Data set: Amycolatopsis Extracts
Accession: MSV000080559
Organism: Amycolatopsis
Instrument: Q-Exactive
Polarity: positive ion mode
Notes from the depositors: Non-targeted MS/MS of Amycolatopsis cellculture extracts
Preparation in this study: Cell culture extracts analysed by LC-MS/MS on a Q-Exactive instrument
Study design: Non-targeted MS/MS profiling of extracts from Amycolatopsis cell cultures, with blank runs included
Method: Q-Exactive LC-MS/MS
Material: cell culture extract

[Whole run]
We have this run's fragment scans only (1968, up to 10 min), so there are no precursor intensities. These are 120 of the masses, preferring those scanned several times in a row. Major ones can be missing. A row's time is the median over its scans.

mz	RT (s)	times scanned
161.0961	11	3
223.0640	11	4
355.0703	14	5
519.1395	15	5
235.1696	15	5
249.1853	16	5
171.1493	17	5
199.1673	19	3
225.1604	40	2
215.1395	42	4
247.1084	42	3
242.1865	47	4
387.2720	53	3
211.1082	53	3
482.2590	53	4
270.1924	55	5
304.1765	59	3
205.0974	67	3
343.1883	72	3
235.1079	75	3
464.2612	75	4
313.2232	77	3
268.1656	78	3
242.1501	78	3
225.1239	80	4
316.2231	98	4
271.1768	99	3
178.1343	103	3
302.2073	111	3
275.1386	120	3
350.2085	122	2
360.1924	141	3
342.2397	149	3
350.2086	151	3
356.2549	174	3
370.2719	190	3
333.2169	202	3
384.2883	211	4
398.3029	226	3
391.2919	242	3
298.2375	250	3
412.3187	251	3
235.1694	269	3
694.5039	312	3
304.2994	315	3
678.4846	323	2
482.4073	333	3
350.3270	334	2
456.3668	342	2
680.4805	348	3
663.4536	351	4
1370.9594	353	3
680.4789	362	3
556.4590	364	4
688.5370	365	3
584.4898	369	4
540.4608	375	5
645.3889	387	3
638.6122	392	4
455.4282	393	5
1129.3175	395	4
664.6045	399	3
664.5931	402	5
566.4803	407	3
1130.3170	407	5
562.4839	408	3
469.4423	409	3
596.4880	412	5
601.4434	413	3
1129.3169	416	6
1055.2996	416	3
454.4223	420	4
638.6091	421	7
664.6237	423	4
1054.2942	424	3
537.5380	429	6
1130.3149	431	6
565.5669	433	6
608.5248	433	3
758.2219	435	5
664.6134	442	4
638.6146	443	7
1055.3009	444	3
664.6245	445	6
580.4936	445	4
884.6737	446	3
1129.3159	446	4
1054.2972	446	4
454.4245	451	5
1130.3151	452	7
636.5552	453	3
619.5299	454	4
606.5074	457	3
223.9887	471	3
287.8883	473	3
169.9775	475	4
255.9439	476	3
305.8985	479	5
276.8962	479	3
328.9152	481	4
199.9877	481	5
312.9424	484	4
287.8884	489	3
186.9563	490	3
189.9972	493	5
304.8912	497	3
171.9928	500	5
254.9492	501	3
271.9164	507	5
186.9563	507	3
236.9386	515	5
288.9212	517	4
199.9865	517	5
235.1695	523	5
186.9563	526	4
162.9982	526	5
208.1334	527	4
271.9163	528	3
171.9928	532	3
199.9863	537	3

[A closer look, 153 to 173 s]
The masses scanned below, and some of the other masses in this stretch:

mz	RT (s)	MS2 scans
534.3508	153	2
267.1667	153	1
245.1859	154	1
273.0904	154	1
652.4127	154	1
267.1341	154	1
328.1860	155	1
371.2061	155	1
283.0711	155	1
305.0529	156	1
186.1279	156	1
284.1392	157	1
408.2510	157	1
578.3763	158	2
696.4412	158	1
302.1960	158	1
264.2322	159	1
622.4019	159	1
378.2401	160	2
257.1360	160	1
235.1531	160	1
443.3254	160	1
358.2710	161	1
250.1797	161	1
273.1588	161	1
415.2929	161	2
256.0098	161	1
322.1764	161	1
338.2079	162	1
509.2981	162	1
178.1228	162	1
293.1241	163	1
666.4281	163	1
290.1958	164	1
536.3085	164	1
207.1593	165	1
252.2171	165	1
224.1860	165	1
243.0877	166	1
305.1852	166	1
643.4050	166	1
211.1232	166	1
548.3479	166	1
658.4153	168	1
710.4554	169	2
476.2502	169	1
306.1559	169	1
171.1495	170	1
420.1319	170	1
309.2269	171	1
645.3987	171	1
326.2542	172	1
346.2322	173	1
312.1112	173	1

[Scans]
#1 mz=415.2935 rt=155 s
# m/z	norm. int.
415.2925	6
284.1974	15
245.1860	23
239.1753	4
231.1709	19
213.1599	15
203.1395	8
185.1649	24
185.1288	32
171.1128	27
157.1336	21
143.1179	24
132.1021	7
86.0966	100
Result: Likely formula C20H38N4O5 ([M+H]+, ion C20H39N4O5+). (p = 0.98).
Annotated peaks: 415.2925 C20H39N4O5+ precursor; 284.1974 C14H26N3O3+ loss of C6H13NO2; 245.1860 C12H25N2O3+ loss of C8H14N2O2; 231.1709 C11H23N2O3+ loss of C9H16N2O2; 213.1599 C11H21N2O2+; 203.1395 C9H19N2O3+; 185.1649 C10H21N2O+; 185.1288 C9H17N2O2+; 171.1128 C8H15N2O2+; 157.1336 C8H17N2O+; 143.1179 C7H15N2O+; 132.1021 C6H14NO2+; 86.0966 C5H12N+

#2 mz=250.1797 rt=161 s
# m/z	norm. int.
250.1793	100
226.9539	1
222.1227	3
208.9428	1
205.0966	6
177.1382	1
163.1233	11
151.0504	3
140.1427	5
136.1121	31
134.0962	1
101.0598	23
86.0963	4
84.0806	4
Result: The ion is C15H24NO2+. (p = 0.99).
Annotated peaks: 250.1793 C15H24NO2+ precursor; 140.1427 C9H18N+ loss of C6H6O2; 136.1121 C9H14N+ loss of C6H10O2; 101.0598 C5H9O2+ loss of C10H15N; 86.0963 C5H12N+ loss of C10H12O2; 84.0806 C5H10N+ loss of C10H14O2

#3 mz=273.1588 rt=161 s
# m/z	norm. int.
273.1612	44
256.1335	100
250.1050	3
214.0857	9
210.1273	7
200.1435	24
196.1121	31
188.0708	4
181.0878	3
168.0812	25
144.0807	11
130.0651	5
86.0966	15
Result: Likely formula C16H20N2O2 ([M+H]+, ion C16H21N2O2+). (p = 0.87).
Annotated peaks: 273.1612 C16H21N2O2+ precursor; 256.1335 C16H18NO2+ loss of NH3; 214.0857 C13H12NO2+ loss of C3H9N; 210.1273 C15H16N+ loss of CH5NO2; 200.1435 C14H18N+ loss of C2H3NO2; 196.1121 C14H14N+ loss of C2H7NO2; 168.0812 C12H10N+ loss of C4H11NO2; 144.0807 C10H10N+ loss of C6H11NO2; 130.0651 C9H8N+ loss of C7H13NO2; 86.0966 C5H12N+ loss of C11H9NO2
Structure candidates for C16H20N2O2 [M+H]+, most likely first: 0.46 CCCCC1NC(C(=O)O)Cc2c1[nH]c1ccccc21; 0.16 CC(C)CC1NC(C(=O)O)Cc2c1[nH]c1ccccc21; 0.38 something else

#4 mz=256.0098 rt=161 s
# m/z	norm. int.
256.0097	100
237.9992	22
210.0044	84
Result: Likely formula C10H9NO3S2 ([M+H]+, ion C10H10NO3S2+). (p = 0.96).
Annotated peaks: 256.0097 C10H10NO3S2+ precursor; 237.9992 C10H8NO2S2+ loss of H2O; 210.0044 C9H8NOS2+ loss of CH2O2
Structure candidates for C10H9NO3S2 [M+H]+, most likely first: 0.46 2-[(6-methoxy-1,3-benzothiazol-2-yl)sulfanyl]acetic acid, COc1ccc2nc(SCC(=O)O)sc2c1; 0.10 2-[(5-methoxy-1,3-benzothiazol-2-yl)sulfanyl]acetic acid, COc1ccc2sc(SCC(=O)O)nc2c1; 0.44 something else

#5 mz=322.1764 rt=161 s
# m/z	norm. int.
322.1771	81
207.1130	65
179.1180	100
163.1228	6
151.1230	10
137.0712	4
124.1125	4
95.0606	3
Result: Likely formula C16H23N3O4 ([M+H]+, ion C16H24N3O4+). (p = 0.77). Likely class: Carboxylic acids and derivatives.
Annotated peaks: 322.1771 C16H24N3O4+ precursor; 207.1130 C11H15N2O2+ loss of C5H9NO2; 179.1180 C10H15N2O+ loss of C6H9NO3; 163.1228 C10H15N2+ loss of C6H9NO4; 151.1230 C9H15N2+ loss of C7H9NO4; 137.0712 C7H9N2O+ loss of C9H15NO3

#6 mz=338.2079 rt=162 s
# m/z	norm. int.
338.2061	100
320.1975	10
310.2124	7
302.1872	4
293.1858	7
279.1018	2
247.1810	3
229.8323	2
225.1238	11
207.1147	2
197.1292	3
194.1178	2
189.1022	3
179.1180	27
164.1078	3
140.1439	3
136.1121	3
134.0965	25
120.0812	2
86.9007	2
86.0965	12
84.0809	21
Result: Ion formula probably C17H28N3O4+. (p = 0.70). Likely class: Carboxylic acids and derivatives.
Annotated peaks: 338.2061 C17H28N3O4+ precursor; 320.1975 C17H26N3O3+ loss of H2O; 310.2124 C16H28N3O3+ loss of CO; 302.1872 C17H24N3O2+ loss of 2 H2O; 293.1858 C16H25N2O3+ loss of CH3NO; 247.1810 C15H23N2O+ loss of C2H5NO3; 225.1238 C11H17N2O3+ loss of C6H11NO; 197.1292 C10H17N2O2+ loss of C7H11NO2; 194.1178 C11H16NO2+ loss of C6H12N2O2; 189.1022 C11H13N2O+ loss of C6H15NO3; 179.1180 C10H15N2O+ loss of C7H13NO3; 164.1078 C10H14NO+ loss of C7H14N2O3; 140.1439 C9H18N+ loss of C8H10N2O4; 136.1121 C9H14N+; 134.0965 C9H12N+; 120.0812 C8H10N+; 86.0965 C5H12N+; 84.0809 C5H10N+

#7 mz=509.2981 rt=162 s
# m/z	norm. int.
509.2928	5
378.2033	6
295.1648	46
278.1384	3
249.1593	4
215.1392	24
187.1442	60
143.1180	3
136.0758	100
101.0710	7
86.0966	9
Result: Likely formula C25H40N4O7 ([M+H]+, ion C25H41N4O7+). (p = 0.81).
Annotated peaks: 509.2928 C25H41N4O7+ precursor; 378.2033 C19H28N3O5+ loss of C6H13NO2; 295.1648 C15H23N2O4+; 249.1593 C14H21N2O2+; 215.1392 C10H19N2O3+; 187.1442 C9H19N2O2+; 136.0758 C8H10NO+; 101.0710 C4H9N2O+; 86.0966 C5H12N+

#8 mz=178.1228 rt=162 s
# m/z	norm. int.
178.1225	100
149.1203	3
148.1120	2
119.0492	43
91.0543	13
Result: The ion is C11H16NO+. (p = 1.00).
Annotated peaks: 178.1225 C11H16NO+ precursor; 148.1120 C10H14N+ loss of CH2O; 119.0492 C8H7O+ loss of C3H9N; 91.0543 C7H7+ loss of C4H9NO

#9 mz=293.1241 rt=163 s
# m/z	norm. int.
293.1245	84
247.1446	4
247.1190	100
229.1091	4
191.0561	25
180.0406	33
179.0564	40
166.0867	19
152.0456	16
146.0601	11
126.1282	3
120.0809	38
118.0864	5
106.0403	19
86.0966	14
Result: Likely formula C13H16N4O4 ([M+H]+, ion C13H17N4O4+). (p = 0.90). Likely class: Carboxylic acids and derivatives.
Annotated peaks: 293.1245 C13H17N4O4+ precursor; 247.1190 C12H15N4O2+ loss of CH2O2; 191.0561 C8H7N4O2+ loss of C5H10O2; 180.0406 C7H6N3O3+ loss of C6H11NO; 179.0564 C7H7N4O2+ loss of C6H10O2; 166.0867 C9H12NO2+ loss of C4H5N3O2; 152.0456 C6H6N3O2+ loss of C7H11NO2; 146.0601 C9H8NO+ loss of C4H9N3O3; 120.0809 C8H10N+ loss of C5H7N3O4; 118.0864 C5H12NO2+ loss of C8H5N3O2; 106.0403 C5H4N3+ loss of C8H13NO4; 86.0966 C5H12N+

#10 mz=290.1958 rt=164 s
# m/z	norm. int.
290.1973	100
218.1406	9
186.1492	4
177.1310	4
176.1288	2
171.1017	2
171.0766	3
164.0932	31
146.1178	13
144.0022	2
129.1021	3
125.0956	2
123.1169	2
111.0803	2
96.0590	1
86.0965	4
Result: Small ions: 171.1017 C9H15O3+, 164.0932 C7H10N5+, 146.1178 C7H16NO2+, 123.1169 C9H15+, 86.0965 C5H12N+. No formula scored well. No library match.

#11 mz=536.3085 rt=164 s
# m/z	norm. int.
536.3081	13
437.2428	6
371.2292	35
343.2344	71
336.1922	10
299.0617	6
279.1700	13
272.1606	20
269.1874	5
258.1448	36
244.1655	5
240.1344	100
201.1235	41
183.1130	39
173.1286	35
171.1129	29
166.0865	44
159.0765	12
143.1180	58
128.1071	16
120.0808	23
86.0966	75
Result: Likely formula C26H41N5O7 ([M+H]+, ion C26H42N5O7+). (p = 1.00). Likely class: Polypeptides.
Annotated peaks: 536.3081 C26H42N5O7+ precursor; 371.2292 C17H31N4O5+ loss of C9H11NO2; 343.2344 C16H31N4O4+ loss of C10H11NO3; 336.1922 C17H26N3O4+; 299.0617 C10H11N4O7+; 279.1700 C15H23N2O3+; 272.1606 C12H22N3O4+; 269.1874 C14H25N2O3+; 258.1448 C11H20N3O4+; 244.1655 C11H22N3O3+; 240.1344 C11H18N3O3+; 201.1235 C9H17N2O3+; 183.1130 C9H15N2O2+; 173.1286 C8H17N2O2+; 171.1129 C8H15N2O2+; 166.0865 C9H12NO2+; 159.0765 C6H11N2O3+; 143.1180 C7H15N2O+; 128.1071 C7H14NO+; 120.0808 C8H10N+; 86.0966 C5H12N+

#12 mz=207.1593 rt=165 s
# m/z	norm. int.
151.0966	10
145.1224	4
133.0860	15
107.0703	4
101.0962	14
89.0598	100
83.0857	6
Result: The ion is C10H23O4+. (p = 1.00). Likely class: Organooxygen compounds.
Annotated peaks: 151.0966 C6H15O4+ loss of C4H8; 133.0860 C6H13O3+ loss of C4H10O; 101.0962 C6H13O+ loss of C4H10O3; 89.0598 C4H9O2+ loss of C6H14O2; 83.0857 C6H11+

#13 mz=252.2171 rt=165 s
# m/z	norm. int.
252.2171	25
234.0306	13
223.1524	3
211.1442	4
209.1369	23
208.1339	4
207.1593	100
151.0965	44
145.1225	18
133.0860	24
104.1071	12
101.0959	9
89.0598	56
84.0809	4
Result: Likely formula C12H26O4 ([M+NH4]+, ion C12H30NO4+). (p = 0.93). Likely class: Organooxygen compounds.
Annotated peaks: 252.2171 C12H30NO4+ precursor; 207.1593 C10H23O4+ loss of C2H7N; 151.0965 C6H15O4+ loss of C6H15N; 133.0860 C6H13O3+; 101.0959 C6H13O+; 89.0598 C4H9O2+

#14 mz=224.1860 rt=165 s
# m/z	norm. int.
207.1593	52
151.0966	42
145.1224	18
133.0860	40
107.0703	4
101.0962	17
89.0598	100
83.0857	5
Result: [M+NH4]+ of C10H22O4: Triethylene glycol monobutyl ether, CCCCOCCOCCOCCO. (p = 0.96). Likely class: Organooxygen compounds.
Annotated peaks: 207.1593 C10H23O4+ loss of NH3; 151.0966 C6H15O4+ loss of C4H11N; 145.1224 C8H17O2+; 101.0962 C6H13O+; 89.0598 C4H9O2+; 83.0857 C6H11+
Structure candidates for C10H22O4 [M+NH4]+, most likely first: 0.96 Triethylene glycol monobutyl ether, CCCCOCCOCCOCCO; 0.04 something else

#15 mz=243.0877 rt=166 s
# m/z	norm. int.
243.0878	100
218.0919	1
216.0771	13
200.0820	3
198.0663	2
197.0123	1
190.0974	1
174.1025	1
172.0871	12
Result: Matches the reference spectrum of lumichrome. Formula C12H10N4O2, ion [M+H]+, structure Cc1cc2nc3[nH]c(=O)[nH]c(=O)c3nc2cc1C. Belongs to Organoheterocyclic compounds > Pteridines and derivatives.
Annotated peaks: 243.0878 C12H11N4O2+ precursor; 216.0771 C11H10N3O2+ loss of HCN; 200.0820 C11H10N3O+ loss of HNCO; 198.0663 C11H8N3O+ loss of CH3NO; 172.0871 C10H10N3+ loss of C2HNO2

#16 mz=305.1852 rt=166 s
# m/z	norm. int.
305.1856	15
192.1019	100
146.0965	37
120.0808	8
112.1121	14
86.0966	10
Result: Likely formula C17H24N2O3 ([M+H]+, ion C17H25N2O3+). (p = 0.77). Likely class: Carboxylic acids and derivatives.
Annotated peaks: 305.1856 C17H25N2O3+ precursor; 192.1019 C11H14NO2+ loss of C6H11NO; 146.0965 C10H12N+ loss of C7H13NO3; 120.0808 C8H10N+ loss of C9H15NO3; 112.1121 C7H14N+ loss of C10H11NO3; 86.0966 C5H12N+

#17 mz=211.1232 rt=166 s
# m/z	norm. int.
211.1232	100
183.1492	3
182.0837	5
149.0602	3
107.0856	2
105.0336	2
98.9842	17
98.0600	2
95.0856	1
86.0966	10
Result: Ion formula probably C14H15N2+. This spectrum alone may not be enough to confirm it.

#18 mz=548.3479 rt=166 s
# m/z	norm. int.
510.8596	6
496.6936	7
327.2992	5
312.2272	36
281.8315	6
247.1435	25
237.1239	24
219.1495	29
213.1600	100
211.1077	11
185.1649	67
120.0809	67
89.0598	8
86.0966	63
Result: Likely formula C28H45N5O6 ([M+H]+, ion C28H46N5O6+). (p = 0.82).
Annotated peaks: 312.2272 C16H30N3O3+; 247.1435 C14H19N2O2+; 237.1239 C12H17N2O3+; 219.1495 C13H19N2O+; 213.1600 C11H21N2O2+; 211.1077 C10H15N2O3+; 185.1649 C10H21N2O+; 120.0809 C8H10N+; 86.0966 C5H12N+

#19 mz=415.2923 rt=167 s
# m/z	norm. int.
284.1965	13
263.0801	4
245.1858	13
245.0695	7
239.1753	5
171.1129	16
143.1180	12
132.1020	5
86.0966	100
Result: Likely formula C20H38N4O5 ([M+H]+, ion C20H39N4O5+). (p = 0.99). Likely class: Polypeptides.
Annotated peaks: 284.1965 C14H26N3O3+ loss of C6H13NO2; 245.1858 C12H25N2O3+ loss of C8H14N2O2; 239.1753 C13H23N2O2+ loss of C7H16N2O3; 171.1129 C8H15N2O2+; 143.1180 C7H15N2O+; 132.1020 C6H14NO2+; 86.0966 C5H12N+

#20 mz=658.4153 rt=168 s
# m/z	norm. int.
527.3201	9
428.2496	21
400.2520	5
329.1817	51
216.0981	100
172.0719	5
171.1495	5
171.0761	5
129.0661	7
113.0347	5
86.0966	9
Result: Ion formula probably C30H56N7O9+. (p = 0.89). Likely class: Carboxylic acids and derivatives.
Annotated peaks: 428.2496 C19H34N5O6+; 400.2520 C13H34N7O7+; 216.0981 C8H14N3O4+; 172.0719 C6H10N3O3+; 171.1495 C9H19N2O+; 171.0761 C7H11N2O3+; 129.0661 C5H9N2O2+; 113.0347 C4H5N2O2+; 86.0966 C5H12N+

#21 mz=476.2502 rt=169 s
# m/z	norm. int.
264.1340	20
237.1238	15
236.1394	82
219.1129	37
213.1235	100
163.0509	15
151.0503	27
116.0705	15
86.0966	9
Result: Small ions: 116.0705 C5H10NO2+, 86.0966 C5H12N+. No formula scored well. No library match.

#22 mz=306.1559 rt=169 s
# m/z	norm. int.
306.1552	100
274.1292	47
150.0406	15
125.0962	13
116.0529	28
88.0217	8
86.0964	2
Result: Mass differences fit CH4O to 274.1292. Candidate ion formulas, none certain: C14H28NO2S2+ 0.87. Top candidate: [M+H]+ of C14H27NO2S2. Assuming C14H28NO2S2+: assigned product ions: 274.1292 C13H24NOS2+, 150.0406 C5H12NS2+, 125.0962 C8H13O+, 116.0529 C5H10NS+, 88.0217 C3H6NS+. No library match.

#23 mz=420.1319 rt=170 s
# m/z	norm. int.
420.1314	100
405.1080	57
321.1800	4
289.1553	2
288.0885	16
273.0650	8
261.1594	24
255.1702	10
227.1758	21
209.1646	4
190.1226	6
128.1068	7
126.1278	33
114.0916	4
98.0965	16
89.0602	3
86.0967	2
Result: Mass differences fit C5H8O4 to 288.0885. Small ions: 126.1278 C8H16N+, 114.0916 C6H12NO+, 98.0965 C6H12N+, 89.0602 C4H9O2+. No formula scored well. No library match.

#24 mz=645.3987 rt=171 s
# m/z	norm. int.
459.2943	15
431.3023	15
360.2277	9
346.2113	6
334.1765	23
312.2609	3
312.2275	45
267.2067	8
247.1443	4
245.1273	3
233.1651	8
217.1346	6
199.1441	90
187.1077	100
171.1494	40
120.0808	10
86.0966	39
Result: Small ions: 171.1494 C9H19N2O+, 120.0808 C8H10N+, 86.0966 C5H12N+. No formula scored well. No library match.

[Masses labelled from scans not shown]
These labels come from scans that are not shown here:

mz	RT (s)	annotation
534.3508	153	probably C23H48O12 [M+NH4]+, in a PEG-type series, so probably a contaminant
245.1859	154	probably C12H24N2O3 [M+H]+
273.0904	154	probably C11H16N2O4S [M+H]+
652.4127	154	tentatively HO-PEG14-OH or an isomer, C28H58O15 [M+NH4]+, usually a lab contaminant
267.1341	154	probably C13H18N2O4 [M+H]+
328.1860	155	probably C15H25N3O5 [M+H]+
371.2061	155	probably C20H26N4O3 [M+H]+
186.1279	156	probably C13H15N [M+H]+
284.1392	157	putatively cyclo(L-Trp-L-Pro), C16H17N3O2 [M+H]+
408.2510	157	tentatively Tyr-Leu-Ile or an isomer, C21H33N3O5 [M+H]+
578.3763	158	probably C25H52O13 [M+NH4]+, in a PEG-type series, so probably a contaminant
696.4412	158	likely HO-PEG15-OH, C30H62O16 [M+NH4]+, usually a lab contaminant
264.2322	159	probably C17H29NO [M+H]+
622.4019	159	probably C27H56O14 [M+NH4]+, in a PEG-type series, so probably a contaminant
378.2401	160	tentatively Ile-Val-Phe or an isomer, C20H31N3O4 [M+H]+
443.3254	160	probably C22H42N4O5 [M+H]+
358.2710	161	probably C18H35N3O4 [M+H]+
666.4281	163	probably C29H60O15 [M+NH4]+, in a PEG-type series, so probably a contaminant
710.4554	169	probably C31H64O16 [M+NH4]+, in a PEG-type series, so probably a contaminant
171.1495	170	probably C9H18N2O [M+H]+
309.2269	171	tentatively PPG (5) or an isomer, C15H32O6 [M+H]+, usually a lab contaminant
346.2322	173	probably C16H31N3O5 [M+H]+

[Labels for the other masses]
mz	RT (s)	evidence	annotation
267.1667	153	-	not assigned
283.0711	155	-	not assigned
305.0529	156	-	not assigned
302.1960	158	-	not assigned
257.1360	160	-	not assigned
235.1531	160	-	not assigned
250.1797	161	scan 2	C15H24NO2+
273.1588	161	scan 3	probably C16H20N2O2 [M+H]+
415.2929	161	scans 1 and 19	probably C20H38N4O5 [M+H]+
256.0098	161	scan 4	probably C10H9NO3S2 [M+H]+
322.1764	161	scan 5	probably C16H23N3O4 [M+H]+
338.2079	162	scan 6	tentatively C17H28N3O4+
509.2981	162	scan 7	probably C25H40N4O7 [M+H]+
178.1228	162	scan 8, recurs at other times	C11H16NO+ (perhaps background, or a peak's tail)
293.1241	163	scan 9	probably C13H16N4O4 [M+H]+
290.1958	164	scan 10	not assigned
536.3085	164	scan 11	probably C26H41N5O7 [M+H]+
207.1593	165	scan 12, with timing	probably [M+H]+ of the molecule that gives 224.1860 (Triethylene glycol monobutyl ether), usually a lab contaminant
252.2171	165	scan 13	probably C12H26O4 [M+NH4]+
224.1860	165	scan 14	Triethylene glycol monobutyl ether, C10H22O4 [M+NH4]+, usually a lab contaminant
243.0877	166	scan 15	putatively lumichrome, C12H10N4O2 [M+H]+
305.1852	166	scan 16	probably C17H24N2O3 [M+H]+
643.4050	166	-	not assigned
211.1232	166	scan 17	tentatively C14H15N2+
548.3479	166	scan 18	probably C28H45N5O6 [M+H]+
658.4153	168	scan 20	tentatively C30H56N7O9+
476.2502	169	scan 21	not assigned
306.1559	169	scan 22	not assigned
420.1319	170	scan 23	not assigned
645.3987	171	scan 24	not assigned
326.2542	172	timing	probably [M+NH4]+ of the molecule that gives 309.2269 (tentatively PPG (5) or an isomer), usually a lab contaminant
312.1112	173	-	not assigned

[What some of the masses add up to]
- At 165 s, 2 masses probably come from one molecule, Triethylene glycol monobutyl ether (C10H22O4), usually a lab contaminant: 224.1860 [M+NH4]+ and 207.1593 [M+H]+.
- At 171 s, 2 masses probably come from one molecule, tentatively PPG (5) or an isomer (C15H32O6), usually a lab contaminant: 309.2269 [M+H]+ and 326.2542 [M+NH4]+.